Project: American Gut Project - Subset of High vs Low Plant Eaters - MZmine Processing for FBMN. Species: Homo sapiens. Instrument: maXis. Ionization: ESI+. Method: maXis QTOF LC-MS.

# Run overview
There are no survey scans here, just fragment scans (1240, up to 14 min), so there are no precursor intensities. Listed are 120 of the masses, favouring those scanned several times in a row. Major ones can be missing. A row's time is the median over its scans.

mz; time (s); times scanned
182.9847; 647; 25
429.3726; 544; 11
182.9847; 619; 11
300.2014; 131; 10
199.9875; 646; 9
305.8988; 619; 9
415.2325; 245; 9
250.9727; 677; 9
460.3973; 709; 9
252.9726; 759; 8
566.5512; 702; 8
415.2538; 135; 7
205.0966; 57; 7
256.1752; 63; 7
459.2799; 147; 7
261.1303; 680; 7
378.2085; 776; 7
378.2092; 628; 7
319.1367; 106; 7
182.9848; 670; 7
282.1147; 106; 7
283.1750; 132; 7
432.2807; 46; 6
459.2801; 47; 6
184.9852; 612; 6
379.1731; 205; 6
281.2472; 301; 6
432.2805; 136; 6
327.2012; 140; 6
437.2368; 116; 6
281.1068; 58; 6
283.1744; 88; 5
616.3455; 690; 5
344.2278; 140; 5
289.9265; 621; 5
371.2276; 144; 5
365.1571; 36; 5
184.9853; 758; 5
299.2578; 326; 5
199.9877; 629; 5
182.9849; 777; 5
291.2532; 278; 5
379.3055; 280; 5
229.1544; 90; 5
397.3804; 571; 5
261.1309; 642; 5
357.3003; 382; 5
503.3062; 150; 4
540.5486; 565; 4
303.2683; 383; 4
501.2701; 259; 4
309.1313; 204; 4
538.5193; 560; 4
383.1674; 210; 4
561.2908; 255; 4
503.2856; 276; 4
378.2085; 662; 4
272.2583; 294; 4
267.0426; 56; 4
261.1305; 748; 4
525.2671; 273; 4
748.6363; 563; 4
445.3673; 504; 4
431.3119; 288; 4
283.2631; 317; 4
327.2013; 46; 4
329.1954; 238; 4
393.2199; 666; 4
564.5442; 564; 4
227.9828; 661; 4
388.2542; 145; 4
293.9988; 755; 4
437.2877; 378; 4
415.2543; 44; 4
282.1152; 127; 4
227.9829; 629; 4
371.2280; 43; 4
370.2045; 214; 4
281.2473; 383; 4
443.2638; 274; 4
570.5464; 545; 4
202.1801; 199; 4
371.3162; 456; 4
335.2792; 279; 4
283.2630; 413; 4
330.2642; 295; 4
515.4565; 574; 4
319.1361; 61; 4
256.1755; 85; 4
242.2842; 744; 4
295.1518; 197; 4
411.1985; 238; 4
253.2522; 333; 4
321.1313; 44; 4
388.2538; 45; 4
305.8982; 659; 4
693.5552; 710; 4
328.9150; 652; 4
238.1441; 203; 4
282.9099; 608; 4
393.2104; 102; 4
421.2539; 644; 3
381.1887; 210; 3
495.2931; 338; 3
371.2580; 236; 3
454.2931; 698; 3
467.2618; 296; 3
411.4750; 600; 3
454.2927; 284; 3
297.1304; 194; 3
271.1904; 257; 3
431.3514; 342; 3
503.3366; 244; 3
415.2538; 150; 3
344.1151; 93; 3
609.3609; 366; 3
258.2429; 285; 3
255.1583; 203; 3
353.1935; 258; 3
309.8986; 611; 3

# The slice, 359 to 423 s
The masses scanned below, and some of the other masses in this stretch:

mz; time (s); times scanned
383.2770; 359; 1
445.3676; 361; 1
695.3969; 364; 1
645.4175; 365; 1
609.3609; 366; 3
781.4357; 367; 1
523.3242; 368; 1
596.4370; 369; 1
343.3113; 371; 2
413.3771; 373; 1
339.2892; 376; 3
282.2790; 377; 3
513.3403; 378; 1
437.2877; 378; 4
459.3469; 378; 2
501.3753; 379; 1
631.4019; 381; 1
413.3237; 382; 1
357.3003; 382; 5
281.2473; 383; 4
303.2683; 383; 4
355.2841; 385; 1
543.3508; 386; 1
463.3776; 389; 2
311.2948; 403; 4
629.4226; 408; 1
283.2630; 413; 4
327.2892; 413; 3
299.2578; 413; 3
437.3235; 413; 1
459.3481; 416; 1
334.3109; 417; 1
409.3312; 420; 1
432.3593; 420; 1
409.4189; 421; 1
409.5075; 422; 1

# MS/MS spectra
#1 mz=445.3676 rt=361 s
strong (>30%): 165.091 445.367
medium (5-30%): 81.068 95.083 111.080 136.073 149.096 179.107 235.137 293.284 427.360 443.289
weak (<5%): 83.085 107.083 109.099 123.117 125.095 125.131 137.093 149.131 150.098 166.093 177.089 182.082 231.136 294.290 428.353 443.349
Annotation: Ion formula probably C29H49O3+. This ion alone may not settle the call.
Annotated peaks:
83.085 C6H11+
111.080 C7H11O+
149.096 C10H13O+
165.091 C10H13O2+
179.107 C11H15O2+
445.367 C29H49O3+ (precursor)

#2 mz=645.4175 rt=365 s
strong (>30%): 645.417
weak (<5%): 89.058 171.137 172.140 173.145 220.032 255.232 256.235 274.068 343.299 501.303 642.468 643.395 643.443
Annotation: The ion is C32H62NaO11+. This ion alone may not settle the call.

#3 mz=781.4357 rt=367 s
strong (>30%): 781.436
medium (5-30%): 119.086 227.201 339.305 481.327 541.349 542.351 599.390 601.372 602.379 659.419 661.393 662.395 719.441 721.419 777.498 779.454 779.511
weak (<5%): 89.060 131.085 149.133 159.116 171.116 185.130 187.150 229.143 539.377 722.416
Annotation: Ion formula probably C41H65O14+. This spectrum alone may not be enough to confirm it.

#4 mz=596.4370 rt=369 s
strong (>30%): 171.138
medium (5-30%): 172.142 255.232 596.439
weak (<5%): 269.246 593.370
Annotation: Tentatively CCCCCCCC(=O)OCCOCCOCCOCCOCCOCCOCCOC(=O)CCCCCCC or a related isomer (C30H58O10, [M+NH4]+).
Annotated peaks:
171.138 C10H19O2+
269.246 C17H33O2+
596.439 C30H62NO10+ (precursor)
Structure candidates for C30H58O10 [M+NH4]+, most likely first:
CCCCCCCC(=O)OCCOCCOCCOCCOCCOCCOCCOC(=O)CCCCCCC, p=47%
CCCCCCCCCC(=O)OCCOCCOCCOCCOCCOCCOCCOC(=O)CCCCC, p=22%
CCCCCCCC(=O)OCCOCCOCCOCCOCCOCCOCCOC(=O)C(CC)CCCC, p=4%
something else, p=27%

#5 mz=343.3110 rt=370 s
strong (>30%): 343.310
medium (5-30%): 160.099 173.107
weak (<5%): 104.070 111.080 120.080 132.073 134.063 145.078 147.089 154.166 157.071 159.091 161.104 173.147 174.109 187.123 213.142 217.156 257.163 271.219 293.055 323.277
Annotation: Low-mass fragments fit 120.080 C8H10N+, 104.070 C4H10NO2+. Formula: undetermined. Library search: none.

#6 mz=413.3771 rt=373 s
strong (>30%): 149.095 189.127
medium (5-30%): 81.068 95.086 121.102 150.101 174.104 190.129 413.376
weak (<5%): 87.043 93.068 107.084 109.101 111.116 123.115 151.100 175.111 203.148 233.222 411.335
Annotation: Tentatively alpha-Tocopherol, Cc1c(C)c2c(c(C)c1O)CCC(C)(CCCC(C)CCCC(C)CCCC(C)C)O2 or a related isomer (C29H50O2, [M+H-H2O]+).
Annotated peaks:
95.086 C7H11+
149.095 C10H13O+
189.127 C13H17O+
413.376 C29H49O+ (precursor)

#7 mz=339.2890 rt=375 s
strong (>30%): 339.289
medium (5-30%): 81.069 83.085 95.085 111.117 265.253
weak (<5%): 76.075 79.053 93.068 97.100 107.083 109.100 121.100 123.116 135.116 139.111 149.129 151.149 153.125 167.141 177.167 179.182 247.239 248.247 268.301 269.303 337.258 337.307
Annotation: The ion is C21H39O3+.

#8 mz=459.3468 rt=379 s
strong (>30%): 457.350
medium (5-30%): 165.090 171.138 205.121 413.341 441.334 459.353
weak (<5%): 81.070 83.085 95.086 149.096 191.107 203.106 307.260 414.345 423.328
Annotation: Ion formula probably C29H47O4+. This scan alone may not settle the call. Much of the strong signal is not assigned to this ion.

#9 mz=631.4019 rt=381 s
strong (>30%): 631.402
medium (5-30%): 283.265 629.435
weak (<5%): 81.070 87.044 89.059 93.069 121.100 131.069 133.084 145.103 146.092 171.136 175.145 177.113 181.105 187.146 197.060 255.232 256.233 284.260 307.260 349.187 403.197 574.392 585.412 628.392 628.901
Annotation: Low-mass fragments fit 146.092 C5H12N3O2+, 121.100 C9H13+, 89.059 C4H9O2+, 87.044 C4H7O2+. Formula: undetermined. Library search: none.

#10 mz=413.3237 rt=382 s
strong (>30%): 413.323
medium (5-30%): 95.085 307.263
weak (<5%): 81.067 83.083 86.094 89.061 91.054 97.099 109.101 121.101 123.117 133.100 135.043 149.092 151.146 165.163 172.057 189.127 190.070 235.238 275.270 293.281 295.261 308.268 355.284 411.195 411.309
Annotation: Ion formula probably C22H46NaO5+. This ion alone may not settle the call.

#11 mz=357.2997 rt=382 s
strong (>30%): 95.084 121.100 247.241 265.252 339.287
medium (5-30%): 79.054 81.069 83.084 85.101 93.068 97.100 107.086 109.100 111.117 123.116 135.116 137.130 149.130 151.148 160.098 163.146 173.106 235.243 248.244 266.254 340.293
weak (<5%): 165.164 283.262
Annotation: The ion is C21H41O4+. This ion alone may not settle the call.
Annotated peaks:
79.054 C6H7+
81.069 C6H9+
83.084 C6H11+
85.101 C6H13+
95.084 C7H11+
97.100 C7H13+
109.100 C8H13+
111.117 C8H15+
121.100 C9H13+
123.116 C9H15+
135.116 C10H15+
165.164 C12H21+
247.241 C18H31+
283.262 C18H35O2+
339.287 C21H39O3+

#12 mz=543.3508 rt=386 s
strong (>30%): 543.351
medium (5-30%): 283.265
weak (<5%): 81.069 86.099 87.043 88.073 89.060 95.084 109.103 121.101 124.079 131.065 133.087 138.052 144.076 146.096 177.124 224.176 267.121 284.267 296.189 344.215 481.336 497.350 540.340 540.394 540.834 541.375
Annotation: Ion formula probably C29H51O9+. This spectrum alone may not be enough to confirm it.

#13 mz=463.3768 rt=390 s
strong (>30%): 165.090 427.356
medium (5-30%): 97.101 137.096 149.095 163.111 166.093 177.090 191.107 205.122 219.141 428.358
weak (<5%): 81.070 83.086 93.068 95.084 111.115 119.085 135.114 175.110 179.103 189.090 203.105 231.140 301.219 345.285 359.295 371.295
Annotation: The ion is C29H51O4+.

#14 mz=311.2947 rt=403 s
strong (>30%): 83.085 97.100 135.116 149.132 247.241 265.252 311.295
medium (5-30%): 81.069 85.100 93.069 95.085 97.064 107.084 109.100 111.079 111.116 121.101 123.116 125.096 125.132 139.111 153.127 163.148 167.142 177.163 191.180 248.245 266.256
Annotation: C20H39O2+; most likely C20H38O2 as [M+H]+. No structure assigned.
Annotated peaks:
81.069 C6H9+
83.085 C6H11+
85.100 C6H13+
93.069 C7H9+
95.085 C7H11+
97.064 C6H9O+
97.100 C7H13+
107.084 C8H11+
109.100 C8H13+
111.079 C7H11O+
111.116 C8H15+
121.101 C9H13+
123.116 C9H15+
125.096 C8H13O+
125.132 C9H17+
135.116 C10H15+
139.111 C9H15O+
149.132 C11H17+
153.127 C10H17O+
163.148 C12H19+
167.142 C11H19O+
247.241 C18H31+
265.252 C18H33O+
311.295 C20H39O2+ (precursor)

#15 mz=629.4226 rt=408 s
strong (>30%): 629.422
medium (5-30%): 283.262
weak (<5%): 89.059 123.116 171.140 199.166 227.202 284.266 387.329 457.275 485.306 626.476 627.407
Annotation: C32H62NaO10+; most likely C32H62O10 as [M+Na]+. No structure assigned.
Annotated peaks:
89.059 C4H9O2+
123.116 C9H15+
283.262 C18H35O2+
457.275 C22H42NaO8+
485.306 C24H46NaO8+
629.422 C32H62NaO10+ (precursor)
Structure candidates for C32H62O10 [M+Na]+, most likely first:
CCCCCCCCCC(=O)OCCOCCOCCOCCOCCOCCOCCOC(=O)CCCCCCC, p=49%
CCCCCCCCCC(=O)OCCOCCOCCOCCOCCOCCOCCOC(=O)C(CC)CCCC, p=21%
something else, p=30%

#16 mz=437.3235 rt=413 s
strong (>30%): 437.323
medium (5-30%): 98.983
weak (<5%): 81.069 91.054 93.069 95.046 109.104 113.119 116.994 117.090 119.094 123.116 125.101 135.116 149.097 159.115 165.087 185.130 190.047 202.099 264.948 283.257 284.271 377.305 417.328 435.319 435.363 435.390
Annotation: Low-mass fragments fit 135.116 C10H15+, 123.116 C9H15+, 117.090 C6H13O2+, 93.069 C7H9+, 91.054 C7H7+. Formula: undetermined. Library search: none.

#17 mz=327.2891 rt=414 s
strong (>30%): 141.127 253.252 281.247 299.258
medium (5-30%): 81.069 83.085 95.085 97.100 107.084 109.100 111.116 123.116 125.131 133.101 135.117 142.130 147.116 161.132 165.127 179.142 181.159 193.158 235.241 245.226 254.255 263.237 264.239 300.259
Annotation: C20H39O3+; most likely C20H38O3 as [M+H]+. No structure assigned.
Annotated peaks:
81.069 C6H9+
83.085 C6H11+
95.085 C7H11+
97.100 C7H13+
107.084 C8H11+
109.100 C8H13+
111.116 C8H15+
123.116 C9H15+
125.131 C9H17+
133.101 C10H13+
135.117 C10H15+
141.127 C9H17O+
147.116 C11H15+
161.132 C12H17+
165.127 C11H17O+
179.142 C12H19O+
235.241 C17H31+
245.226 C18H29+
253.252 C17H33O+
Structure candidates for C20H38O3 [M+H]+, most likely first:
ethyl 10-oxooctadecanoate, CCCCCCCCC(=O)CCCCCCCCC(=O)OCC, p=25%
something else, p=75%

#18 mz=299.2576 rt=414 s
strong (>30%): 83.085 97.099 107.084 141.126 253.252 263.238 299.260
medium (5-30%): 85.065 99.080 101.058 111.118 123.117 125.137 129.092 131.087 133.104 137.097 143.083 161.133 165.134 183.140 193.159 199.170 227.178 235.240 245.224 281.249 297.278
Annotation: Losses from the precursor: CH2O2 to 253.252, 3 H2O to 245.224, CH2O2 + H2O to 235.240. Low-mass fragments fit 141.126 C9H17O+, 99.080 C6H11O+, 83.085 C6H11+. Formula: undetermined. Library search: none.

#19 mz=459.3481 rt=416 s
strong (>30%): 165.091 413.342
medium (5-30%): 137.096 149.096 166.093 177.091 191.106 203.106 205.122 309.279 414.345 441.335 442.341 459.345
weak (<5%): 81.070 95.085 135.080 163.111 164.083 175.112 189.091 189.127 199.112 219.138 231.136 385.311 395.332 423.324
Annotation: C29H47O4+; most likely C29H46O4 as [M+H]+. No structure assigned.
Annotated peaks:
137.096 C9H13O+
149.096 C10H13O+
165.091 C10H13O2+
191.106 C12H15O2+
203.106 C13H15O2+
459.345 C29H47O4+ (precursor)

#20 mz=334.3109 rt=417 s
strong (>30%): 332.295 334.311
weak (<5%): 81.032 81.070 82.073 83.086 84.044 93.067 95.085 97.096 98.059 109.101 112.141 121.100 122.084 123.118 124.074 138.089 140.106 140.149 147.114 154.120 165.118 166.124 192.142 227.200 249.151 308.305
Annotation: Low-mass fragments fit 124.074 C7H10NO+, 98.059 C5H8NO+, 95.085 C7H11+, 81.070 C6H9+. Formula: undetermined. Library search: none.

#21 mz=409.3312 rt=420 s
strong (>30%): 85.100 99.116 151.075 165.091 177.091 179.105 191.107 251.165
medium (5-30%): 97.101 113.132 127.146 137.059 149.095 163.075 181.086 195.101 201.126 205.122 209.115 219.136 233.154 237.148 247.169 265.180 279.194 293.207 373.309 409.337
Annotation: Losses from the precursor: 2 H2O to 373.309. Low-mass fragments fit 151.075 C9H11O2+, 149.095 C10H13O+, 137.059 C8H9O2+, 99.116 C7H15+. Formula: undetermined. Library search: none.

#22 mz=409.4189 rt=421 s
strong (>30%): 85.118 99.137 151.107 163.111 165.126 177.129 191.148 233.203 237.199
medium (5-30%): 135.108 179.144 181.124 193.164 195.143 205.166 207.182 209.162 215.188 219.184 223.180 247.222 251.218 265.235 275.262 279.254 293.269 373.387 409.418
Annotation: Low-mass fragments fit 163.111 C11H15O+, 151.107 C5H15N2O3+. Formula: undetermined. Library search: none.

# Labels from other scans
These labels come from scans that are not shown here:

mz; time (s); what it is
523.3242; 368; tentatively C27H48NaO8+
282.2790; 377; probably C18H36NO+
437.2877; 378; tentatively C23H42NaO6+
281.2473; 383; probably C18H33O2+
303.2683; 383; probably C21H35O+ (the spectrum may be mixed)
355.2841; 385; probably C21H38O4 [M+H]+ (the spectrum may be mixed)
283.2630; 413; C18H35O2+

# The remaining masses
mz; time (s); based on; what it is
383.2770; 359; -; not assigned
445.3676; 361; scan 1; tentatively C29H49O3+
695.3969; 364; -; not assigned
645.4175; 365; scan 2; probably C32H62NaO11+
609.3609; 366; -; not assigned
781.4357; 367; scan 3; tentatively C41H65O14+
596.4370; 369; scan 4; tentatively CCCCCCCC(=O)OCCOCCOCCOCCOCCOCCOCCOC(=O)CCCCCCC or an isomer, C30H58O10 [M+NH4]+, usually a lab contaminant
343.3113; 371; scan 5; not assigned
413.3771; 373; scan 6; tentatively alpha-Tocopherol or an isomer, C29H50O2 [M+H-H2O]+
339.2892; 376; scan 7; probably C21H39O3+
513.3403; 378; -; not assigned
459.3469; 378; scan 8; tentatively C29H47O4+ (the spectrum may be mixed)
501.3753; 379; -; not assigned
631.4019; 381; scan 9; not assigned
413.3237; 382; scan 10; tentatively C22H46NaO5+
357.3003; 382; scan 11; probably C21H41O4+
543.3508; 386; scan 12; tentatively C29H51O9+
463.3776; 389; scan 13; probably C29H51O4+
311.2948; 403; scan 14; probably C20H38O2 [M+H]+
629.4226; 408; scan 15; probably C32H62O10 [M+Na]+
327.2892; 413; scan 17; probably C20H38O3 [M+H]+
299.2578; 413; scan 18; not assigned
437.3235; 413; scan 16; not assigned
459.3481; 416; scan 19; probably C29H46O4 [M+H]+
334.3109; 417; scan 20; not assigned
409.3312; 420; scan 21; not assigned
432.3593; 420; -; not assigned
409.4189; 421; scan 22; not assigned
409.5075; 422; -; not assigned